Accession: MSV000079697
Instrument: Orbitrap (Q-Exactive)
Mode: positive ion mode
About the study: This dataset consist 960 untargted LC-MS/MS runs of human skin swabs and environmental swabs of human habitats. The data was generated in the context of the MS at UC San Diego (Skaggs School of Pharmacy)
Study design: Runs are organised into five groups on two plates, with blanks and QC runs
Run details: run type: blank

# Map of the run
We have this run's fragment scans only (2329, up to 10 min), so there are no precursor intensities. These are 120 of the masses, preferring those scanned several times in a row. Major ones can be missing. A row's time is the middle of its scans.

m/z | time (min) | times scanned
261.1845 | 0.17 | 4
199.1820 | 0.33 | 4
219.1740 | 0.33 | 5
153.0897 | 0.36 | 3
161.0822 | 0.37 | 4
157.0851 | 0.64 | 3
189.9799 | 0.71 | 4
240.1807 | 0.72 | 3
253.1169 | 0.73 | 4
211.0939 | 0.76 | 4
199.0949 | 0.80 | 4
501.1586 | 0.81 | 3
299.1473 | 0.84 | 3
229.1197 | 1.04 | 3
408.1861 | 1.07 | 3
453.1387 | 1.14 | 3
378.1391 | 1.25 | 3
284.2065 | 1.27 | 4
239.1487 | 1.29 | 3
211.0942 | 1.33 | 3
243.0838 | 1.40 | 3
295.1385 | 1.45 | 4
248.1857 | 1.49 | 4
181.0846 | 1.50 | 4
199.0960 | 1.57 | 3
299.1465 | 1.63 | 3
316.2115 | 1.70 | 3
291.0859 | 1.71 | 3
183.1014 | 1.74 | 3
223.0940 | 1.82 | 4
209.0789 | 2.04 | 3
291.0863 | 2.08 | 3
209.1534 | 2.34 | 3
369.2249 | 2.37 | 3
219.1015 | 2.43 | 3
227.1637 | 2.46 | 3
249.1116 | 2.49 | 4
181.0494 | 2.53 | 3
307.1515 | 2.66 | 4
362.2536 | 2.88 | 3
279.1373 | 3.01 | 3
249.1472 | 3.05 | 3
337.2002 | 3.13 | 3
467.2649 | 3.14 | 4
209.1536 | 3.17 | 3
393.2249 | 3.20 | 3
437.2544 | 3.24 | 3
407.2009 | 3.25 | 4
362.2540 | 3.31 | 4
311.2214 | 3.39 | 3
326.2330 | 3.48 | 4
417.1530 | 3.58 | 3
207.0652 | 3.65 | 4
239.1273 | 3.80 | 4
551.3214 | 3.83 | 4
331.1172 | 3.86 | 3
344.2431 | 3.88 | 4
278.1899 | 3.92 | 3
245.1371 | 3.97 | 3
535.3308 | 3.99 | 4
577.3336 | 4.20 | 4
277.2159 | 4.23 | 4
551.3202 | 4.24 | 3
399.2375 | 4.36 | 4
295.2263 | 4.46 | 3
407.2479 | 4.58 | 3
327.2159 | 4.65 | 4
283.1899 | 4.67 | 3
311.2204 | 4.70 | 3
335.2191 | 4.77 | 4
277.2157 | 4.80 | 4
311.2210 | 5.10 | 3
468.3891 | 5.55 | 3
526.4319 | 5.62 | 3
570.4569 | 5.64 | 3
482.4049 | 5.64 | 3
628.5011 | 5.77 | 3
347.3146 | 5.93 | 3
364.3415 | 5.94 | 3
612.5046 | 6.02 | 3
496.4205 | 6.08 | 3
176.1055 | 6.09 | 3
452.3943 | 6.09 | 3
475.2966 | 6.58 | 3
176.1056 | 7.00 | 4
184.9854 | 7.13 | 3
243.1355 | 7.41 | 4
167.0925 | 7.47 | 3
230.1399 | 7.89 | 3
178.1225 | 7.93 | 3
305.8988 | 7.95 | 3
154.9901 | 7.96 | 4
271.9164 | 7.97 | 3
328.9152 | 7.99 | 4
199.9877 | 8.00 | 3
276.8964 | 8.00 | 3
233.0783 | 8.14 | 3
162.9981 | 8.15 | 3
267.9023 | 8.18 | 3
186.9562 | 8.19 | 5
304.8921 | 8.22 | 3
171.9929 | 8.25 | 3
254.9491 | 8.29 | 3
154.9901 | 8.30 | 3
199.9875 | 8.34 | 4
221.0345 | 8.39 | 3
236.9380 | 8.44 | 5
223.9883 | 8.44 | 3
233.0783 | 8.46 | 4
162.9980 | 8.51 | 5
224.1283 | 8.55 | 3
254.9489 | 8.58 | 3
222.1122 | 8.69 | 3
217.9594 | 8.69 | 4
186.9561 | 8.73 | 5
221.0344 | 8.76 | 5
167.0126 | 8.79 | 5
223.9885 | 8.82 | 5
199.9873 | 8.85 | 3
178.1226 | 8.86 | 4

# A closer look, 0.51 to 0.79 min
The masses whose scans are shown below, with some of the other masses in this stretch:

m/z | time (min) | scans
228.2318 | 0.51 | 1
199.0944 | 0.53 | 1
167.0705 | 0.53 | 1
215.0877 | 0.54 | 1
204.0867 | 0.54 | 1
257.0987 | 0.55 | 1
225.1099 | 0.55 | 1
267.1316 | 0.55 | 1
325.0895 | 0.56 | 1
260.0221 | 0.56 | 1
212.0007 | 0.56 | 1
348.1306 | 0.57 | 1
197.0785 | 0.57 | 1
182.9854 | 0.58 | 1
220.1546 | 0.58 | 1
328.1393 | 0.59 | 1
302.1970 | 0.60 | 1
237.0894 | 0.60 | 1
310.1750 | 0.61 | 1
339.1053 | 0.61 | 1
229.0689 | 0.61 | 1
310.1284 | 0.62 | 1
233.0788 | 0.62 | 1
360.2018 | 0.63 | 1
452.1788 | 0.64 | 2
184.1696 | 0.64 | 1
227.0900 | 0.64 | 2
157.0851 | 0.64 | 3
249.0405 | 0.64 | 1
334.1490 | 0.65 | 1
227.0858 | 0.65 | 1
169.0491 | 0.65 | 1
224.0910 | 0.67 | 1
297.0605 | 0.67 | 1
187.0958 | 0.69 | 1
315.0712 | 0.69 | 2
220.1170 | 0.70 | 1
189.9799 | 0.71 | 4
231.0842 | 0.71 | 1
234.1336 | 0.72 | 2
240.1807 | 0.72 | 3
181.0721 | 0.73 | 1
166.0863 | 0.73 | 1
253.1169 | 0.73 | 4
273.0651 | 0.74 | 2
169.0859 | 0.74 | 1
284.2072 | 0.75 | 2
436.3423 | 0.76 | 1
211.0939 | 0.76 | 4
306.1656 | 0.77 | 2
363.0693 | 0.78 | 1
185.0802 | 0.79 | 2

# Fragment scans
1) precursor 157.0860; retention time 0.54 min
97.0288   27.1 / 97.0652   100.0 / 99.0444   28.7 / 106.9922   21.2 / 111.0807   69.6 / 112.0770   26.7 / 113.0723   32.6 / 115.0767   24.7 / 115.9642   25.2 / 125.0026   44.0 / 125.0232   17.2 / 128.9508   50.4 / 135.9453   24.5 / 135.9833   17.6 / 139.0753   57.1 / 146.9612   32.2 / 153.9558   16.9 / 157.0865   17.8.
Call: Ion C8H13O3+, likely [M+H]+ of C8H12O3; structure open.

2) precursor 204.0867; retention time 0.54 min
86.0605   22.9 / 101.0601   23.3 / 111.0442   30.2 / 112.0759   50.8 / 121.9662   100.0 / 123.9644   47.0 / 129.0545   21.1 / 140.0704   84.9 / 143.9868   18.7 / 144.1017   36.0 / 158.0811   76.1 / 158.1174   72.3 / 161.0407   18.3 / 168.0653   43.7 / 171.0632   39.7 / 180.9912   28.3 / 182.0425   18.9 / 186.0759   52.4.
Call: Ion C8H14NO5+, likely [M+H]+ of C8H13NO5; structure open.
Fragment ions:
  186.0759: C8H12NO4+ loss of H2O
  168.0653: C8H10NO3+ loss of 2 H2O
  158.0811: C7H12NO3+ loss of CH2O2
  140.0704: C7H10NO2+ loss of CH2O2 + H2O
  129.0545: C6H9O3+ loss of C2H5NO2
  112.0759: C6H10NO+ loss of C2H4O4
  111.0442: C6H7O2+ loss of C2H7NO3
  101.0601: C5H9O2+ loss of C3H5NO3
  86.0605: C4H8NO+ loss of C4H6O4
Candidates for C8H13NO5 [M+H]+, with the chance of each:
  0.42 N2-Acetyl-aminoadipate, CC(=O)NC(CCCC(=O)O)C(=O)O
  0.58 not listed

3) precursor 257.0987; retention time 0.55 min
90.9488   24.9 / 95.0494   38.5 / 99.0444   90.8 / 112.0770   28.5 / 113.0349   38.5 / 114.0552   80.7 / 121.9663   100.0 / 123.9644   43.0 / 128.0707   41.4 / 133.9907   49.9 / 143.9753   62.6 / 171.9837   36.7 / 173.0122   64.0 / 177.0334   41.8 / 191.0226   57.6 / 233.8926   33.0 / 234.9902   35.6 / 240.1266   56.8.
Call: By mass alone: 99.0444 C5H7O2+, 95.0494 C6H7O+.

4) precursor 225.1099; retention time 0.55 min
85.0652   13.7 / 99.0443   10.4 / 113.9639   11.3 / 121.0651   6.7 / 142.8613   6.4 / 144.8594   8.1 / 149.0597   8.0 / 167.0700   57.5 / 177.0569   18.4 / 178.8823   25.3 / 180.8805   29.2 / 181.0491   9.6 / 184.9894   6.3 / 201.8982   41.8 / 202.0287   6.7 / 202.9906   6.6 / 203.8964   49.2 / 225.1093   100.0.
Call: Ion formula probably C10H18NaO4+. A better scan would help confirm this.

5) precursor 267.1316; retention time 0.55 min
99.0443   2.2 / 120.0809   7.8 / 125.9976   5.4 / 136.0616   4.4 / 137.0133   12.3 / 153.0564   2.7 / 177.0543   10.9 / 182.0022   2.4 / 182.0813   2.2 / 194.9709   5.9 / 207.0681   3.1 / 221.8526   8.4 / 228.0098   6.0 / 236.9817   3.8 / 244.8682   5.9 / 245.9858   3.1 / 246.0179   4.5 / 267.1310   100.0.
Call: By mass alone: 136.0616 C5H6N5+, 99.0443 C5H7O2+.

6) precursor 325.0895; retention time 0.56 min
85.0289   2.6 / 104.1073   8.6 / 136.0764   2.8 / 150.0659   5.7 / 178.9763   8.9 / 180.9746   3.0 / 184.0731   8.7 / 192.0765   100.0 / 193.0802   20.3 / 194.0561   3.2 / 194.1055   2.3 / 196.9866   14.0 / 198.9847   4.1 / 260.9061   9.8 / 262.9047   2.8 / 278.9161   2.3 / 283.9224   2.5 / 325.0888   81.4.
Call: Ion formula probably C13H18NaO8+.
Fragment ions:
  325.0888: precursor
  198.9847: C5H4NaO7+ loss of C8H14O

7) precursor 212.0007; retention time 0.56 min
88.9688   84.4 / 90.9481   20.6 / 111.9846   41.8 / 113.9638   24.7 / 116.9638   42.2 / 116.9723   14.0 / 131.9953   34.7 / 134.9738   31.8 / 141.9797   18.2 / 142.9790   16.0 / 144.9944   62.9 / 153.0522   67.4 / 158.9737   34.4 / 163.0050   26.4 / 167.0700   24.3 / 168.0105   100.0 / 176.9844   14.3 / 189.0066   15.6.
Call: Likely iron adduct ion: FeC7H10NO3+.

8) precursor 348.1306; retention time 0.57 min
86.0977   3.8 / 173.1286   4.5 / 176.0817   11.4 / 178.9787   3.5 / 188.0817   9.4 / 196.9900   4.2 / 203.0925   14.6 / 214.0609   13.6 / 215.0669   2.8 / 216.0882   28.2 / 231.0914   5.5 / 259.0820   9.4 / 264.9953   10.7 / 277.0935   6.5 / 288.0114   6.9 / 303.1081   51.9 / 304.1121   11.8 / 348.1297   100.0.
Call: Likely Kinetin Riboside, OCC1OC(n2cnc3c(NCc4ccco4)ncnc32)C(O)C1O or a close isomer (C15H17N5O5, [M+H]+).
Fragment ions:
  348.1297: precursor
  303.1081: C14H15N4O4+ loss of CH3NO
  277.0935: C12H13N4O4+ loss of C3H5NO
  259.0820: C12H11N4O3+ loss of C3H7NO2
  216.0882: C10H10N5O+ loss of C5H8O4
  214.0609: C11H8N3O2+ loss of C4H10N2O3
  188.0817: C10H10N3O+ loss of C5H8N2O4
  176.0817: C9H10N3O+ loss of C6H8N2O4
Candidates for C15H17N5O5 [M+H]+, with the chance of each:
  0.47 Kinetin Riboside, OCC1OC(n2cnc3c(NCc4ccco4)ncnc32)C(O)C1O
  0.06 CC#Cc1nc(N)c2c(C(N)=O)cn(C3OC(CO)C(O)C3O)c2n1
  0.47 not listed

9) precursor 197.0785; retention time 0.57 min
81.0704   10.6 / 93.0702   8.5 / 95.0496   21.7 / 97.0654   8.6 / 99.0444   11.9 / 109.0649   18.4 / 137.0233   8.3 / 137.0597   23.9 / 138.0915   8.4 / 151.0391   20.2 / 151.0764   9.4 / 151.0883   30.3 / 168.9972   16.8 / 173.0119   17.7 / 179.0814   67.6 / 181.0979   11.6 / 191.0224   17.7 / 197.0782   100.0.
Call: Ion formula C8H14NaO4+; adduct and structure open. Another ion of the same compound would help confirm this.

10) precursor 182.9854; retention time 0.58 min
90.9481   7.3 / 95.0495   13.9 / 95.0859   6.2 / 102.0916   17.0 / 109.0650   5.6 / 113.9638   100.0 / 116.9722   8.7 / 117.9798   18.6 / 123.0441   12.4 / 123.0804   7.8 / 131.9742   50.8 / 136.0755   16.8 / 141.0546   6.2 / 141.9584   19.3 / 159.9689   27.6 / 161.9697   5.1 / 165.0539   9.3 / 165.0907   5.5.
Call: Likely iron adduct ion: FeC5H7N2O2+. A better scan would help confirm this.

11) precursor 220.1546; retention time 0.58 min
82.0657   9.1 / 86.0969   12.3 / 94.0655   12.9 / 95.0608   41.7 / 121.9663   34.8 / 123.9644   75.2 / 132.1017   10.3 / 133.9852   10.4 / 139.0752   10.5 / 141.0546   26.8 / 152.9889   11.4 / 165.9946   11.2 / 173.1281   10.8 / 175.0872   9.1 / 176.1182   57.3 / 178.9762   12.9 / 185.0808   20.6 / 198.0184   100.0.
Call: Ion formula probably C10H22NO4+. A better scan would help confirm this. Much of the strong signal is not assigned to this ion.

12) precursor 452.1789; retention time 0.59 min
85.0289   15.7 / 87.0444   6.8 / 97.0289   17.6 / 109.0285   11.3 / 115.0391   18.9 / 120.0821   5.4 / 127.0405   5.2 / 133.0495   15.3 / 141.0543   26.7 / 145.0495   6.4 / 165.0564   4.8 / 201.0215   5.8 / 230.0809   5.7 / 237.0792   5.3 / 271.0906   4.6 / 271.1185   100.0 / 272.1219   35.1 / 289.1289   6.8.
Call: By mass alone: 115.0391 C5H7O3+, 109.0285 C6H5O2+, 97.0289 C5H5O2+, 87.0444 C4H7O2+, 85.0289 C4H5O2+.

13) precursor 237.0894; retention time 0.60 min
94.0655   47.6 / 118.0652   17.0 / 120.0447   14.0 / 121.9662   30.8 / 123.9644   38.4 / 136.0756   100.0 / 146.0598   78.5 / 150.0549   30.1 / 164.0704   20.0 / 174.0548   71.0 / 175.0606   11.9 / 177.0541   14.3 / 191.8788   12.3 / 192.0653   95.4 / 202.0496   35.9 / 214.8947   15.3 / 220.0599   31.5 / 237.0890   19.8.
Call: Tentatively Formylkynurenine, NC(CC(=O)c1ccccc1NC=O)C(=O)O or a related isomer (C11H12N2O4, [M+H]+).
Fragment ions:
  237.0890: precursor
  220.0599: C11H10NO4+ loss of NH3
  202.0496: C11H8NO3+ loss of H2O + NH3
  192.0653: C10H10NO3+ loss of CH3NO
  177.0541: C10H9O3+ loss of CH4N2O
  174.0548: C10H8NO2+ loss of CH5NO2
  164.0704: C9H10NO2+ loss of C2H3NO2
  150.0549: C8H8NO2+ loss of C3H5NO2
  146.0598: C9H8NO+ loss of C2H5NO3
  136.0756: C8H10NO+ loss of C3H3NO3
  120.0447: C7H6NO+ loss of C4H7NO3
  118.0652: C8H8N+ loss of C3H5NO4
  94.0655: C6H8N+ loss of C5H5NO4
Candidates for C11H12N2O4 [M+H]+, with the chance of each:
  0.21 Formylkynurenine, NC(CC(=O)c1ccccc1NC=O)C(=O)O
  0.79 not listed

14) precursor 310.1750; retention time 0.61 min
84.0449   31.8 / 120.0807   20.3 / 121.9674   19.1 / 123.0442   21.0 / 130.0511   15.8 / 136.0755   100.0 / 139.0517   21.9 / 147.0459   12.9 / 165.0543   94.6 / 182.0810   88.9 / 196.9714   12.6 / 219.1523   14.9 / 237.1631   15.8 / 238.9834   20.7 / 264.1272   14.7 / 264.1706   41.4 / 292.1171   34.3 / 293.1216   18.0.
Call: Neutral losses: CH2O2 to 264.1706. By mass alone: 123.0442 C7H7O2+, 120.0807 C8H10N+, 84.0449 C4H6NO+. Tentative formulas, best first: C15H24N3O4+ 0.40.

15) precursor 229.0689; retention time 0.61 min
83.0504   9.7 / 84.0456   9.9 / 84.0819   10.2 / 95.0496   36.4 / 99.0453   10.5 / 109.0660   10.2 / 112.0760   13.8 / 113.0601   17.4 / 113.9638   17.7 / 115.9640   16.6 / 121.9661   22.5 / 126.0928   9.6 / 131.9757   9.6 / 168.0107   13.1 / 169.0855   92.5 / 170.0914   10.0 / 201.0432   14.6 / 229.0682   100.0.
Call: By mass alone: 113.0601 C6H9O2+.

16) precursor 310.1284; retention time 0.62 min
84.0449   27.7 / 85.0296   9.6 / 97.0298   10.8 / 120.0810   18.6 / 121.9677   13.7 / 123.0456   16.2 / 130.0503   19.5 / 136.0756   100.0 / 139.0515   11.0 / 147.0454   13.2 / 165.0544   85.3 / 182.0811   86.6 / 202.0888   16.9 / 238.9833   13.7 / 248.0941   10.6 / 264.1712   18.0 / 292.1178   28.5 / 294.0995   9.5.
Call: Neutral losses: H2O to 292.1178. By mass alone: 136.0756 C8H10NO+, 130.0503 C5H8NO3+, 120.0810 C8H10N+, 84.0449 C4H6NO+.

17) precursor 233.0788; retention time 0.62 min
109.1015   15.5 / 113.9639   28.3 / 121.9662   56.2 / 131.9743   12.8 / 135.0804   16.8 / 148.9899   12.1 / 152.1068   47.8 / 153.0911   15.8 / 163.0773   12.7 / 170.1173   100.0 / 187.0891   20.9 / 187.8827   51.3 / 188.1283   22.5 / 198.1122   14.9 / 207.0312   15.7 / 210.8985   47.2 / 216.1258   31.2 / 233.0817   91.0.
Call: By mass alone: 109.1015 C8H13+.

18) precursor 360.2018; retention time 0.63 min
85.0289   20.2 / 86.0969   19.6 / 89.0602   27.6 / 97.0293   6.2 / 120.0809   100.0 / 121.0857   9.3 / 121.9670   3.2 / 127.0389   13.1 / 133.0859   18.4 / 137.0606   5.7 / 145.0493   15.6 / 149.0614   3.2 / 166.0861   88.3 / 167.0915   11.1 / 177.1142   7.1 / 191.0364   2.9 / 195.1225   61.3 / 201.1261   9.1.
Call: Ion formula probably C17H30NO7+. A better scan would help confirm this.
Fragment ions:
  195.1225: C8H19O5+ loss of C9H11NO2
  166.0861: C9H12NO2+ loss of C8H18O5
  145.0493: C6H9O4+
  137.0606: C8H9O2+
  133.0859: C6H13O3+
  127.0389: C6H7O3+
  97.0293: C5H5O2+
  89.0602: C4H9O2+
  85.0289: C4H5O2+

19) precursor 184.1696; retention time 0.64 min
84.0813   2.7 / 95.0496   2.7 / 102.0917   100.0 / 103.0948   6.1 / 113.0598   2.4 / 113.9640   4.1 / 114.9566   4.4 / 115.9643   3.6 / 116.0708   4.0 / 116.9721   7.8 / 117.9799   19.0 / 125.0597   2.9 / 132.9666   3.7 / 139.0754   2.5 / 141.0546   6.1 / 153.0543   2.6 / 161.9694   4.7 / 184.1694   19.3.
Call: Ion C11H22NO+, likely [M+H]+ of C11H21NO; structure open.
Fragment ions:
  184.1694: precursor
  102.0917: C5H12NO+ loss of C6H10

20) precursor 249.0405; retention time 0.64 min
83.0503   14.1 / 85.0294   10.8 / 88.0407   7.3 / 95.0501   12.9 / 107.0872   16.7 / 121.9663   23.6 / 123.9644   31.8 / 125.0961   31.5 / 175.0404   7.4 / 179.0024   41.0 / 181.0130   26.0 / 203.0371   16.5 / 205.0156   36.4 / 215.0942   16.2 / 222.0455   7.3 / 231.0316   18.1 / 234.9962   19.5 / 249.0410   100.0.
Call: Neutral losses: C2H2O3 to 175.0404.

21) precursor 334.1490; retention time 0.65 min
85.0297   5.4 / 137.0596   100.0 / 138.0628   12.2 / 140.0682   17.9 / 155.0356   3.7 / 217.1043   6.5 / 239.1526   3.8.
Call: Tentatively 2-Hydroxy-4-(2-hydroxyethyl)phenyl-beta-D-glucopyranoside, OCCc1ccc(OC2OC(CO)C(O)C(O)C2O)c(O)c1 or a related isomer (C14H20O8, [M+NH4]+). A better scan would help confirm this.
Fragment ions:
  137.0596: C8H9O2+ loss of C6H15NO6
Candidates for C14H20O8 [M+NH4]+, with the chance of each:
  0.10 2-Hydroxy-4-(2-hydroxyethyl)phenyl-beta-D-glucopyranoside, OCCc1ccc(OC2OC(CO)C(O)C(O)C2O)c(O)c1
  0.07 Hydroxytyrosol 1-O-glucoside, OCC1OC(OCCc2ccc(O)c(O)c2)C(O)C(O)C1O
  0.05 Cimidahurinine, OCCc1ccc(O)c(OC2OC(CO)C(O)C(O)C2O)c1
  0.78 not listed

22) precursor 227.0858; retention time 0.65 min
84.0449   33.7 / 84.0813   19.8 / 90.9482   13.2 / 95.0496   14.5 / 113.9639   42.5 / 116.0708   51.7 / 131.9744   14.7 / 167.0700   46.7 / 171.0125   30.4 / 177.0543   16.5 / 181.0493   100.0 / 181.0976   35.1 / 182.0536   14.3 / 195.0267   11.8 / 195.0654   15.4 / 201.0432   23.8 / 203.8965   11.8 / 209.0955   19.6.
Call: By mass alone: 116.0708 C5H10NO2+, 95.0496 C6H7O+, 84.0813 C5H10N+, 84.0449 C4H6NO+.

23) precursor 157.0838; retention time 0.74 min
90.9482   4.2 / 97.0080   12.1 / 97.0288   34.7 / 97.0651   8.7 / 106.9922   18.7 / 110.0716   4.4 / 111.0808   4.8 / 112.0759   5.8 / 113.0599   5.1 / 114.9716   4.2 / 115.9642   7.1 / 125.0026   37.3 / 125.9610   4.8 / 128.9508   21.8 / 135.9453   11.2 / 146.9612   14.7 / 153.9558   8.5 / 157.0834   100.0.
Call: Ion formula probably C6H14NaO3+. The call may need more than this one scan. Much of the strong signal is not assigned to this ion.

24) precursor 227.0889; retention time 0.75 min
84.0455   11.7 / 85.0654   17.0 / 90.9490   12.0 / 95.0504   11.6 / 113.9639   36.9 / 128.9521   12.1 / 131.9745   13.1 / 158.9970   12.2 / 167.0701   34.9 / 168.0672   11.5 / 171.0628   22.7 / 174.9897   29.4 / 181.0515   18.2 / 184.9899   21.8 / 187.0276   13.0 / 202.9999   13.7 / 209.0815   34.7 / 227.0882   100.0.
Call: By mass alone: 85.0654 C5H9O+.

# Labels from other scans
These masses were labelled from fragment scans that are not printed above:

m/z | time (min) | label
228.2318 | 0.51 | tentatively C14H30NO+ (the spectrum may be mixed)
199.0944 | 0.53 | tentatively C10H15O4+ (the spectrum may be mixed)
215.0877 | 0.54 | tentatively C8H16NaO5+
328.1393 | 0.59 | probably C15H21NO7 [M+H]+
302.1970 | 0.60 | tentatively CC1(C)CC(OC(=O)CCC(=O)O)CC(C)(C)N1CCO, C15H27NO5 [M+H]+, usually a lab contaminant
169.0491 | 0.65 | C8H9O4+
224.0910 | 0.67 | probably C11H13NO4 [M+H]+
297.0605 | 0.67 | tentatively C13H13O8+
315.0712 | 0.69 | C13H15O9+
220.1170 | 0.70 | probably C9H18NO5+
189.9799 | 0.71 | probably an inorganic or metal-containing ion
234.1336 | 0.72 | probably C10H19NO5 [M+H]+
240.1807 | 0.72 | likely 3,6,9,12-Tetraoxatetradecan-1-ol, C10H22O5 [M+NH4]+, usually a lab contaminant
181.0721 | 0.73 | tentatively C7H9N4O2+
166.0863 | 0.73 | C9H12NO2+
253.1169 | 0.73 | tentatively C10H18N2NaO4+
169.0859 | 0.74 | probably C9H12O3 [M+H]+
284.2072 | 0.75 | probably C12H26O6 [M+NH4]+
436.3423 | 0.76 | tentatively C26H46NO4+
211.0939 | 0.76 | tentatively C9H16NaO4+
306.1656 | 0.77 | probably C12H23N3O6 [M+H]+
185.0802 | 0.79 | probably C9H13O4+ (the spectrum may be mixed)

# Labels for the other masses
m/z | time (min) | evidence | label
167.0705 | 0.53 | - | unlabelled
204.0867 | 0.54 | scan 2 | probably C8H13NO5 [M+H]+
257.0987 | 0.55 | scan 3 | unlabelled
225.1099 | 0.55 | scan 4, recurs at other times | tentatively C10H18NaO4+ (perhaps background, or a peak's tail)
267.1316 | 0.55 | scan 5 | unlabelled
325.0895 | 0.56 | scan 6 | tentatively C13H18NaO8+
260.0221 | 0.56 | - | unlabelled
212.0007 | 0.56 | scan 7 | probably an iron adduct ion
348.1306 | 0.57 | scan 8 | likely Kinetin Riboside or an isomer, C15H17N5O5 [M+H]+
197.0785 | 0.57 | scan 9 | probably C8H14NaO4+
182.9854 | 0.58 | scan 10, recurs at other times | probably an iron adduct ion (perhaps background, or a peak's tail)
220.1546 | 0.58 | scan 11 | tentatively C10H22NO4+ (the spectrum may be mixed)
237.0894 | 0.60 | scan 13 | tentatively Formylkynurenine or an isomer, C11H12N2O4 [M+H]+
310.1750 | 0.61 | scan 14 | unlabelled
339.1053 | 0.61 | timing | probably [M+Na]+ of the molecule that gives 334.1490 (C14H20O8)
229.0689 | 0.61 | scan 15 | unlabelled
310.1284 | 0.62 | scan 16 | unlabelled
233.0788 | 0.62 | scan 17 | unlabelled
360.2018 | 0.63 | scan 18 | tentatively C17H30NO7+
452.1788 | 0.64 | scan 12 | unlabelled
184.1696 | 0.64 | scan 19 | probably C11H21NO [M+H]+
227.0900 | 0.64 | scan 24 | unlabelled
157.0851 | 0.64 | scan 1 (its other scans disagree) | probably C8H12O3 [M+H]+
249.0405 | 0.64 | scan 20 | unlabelled
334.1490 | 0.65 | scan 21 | tentatively 2-Hydroxy-4-(2-hydroxyethyl)phenyl-beta-D-glucopyranoside or an isomer, C14H20O8 [M+NH4]+
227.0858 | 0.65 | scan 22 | unlabelled
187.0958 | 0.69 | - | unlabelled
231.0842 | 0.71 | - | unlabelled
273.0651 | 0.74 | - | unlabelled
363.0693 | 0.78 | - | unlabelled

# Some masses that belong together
- At 0.65 min, 2 masses probably come from one molecule, tentatively 2-Hydroxy-4-(2-hydroxyethyl)phenyl-beta-D-glucopyranoside or an isomer (C14H20O8): 334.1490 [M+NH4]+ and 339.1053 [M+Na]+.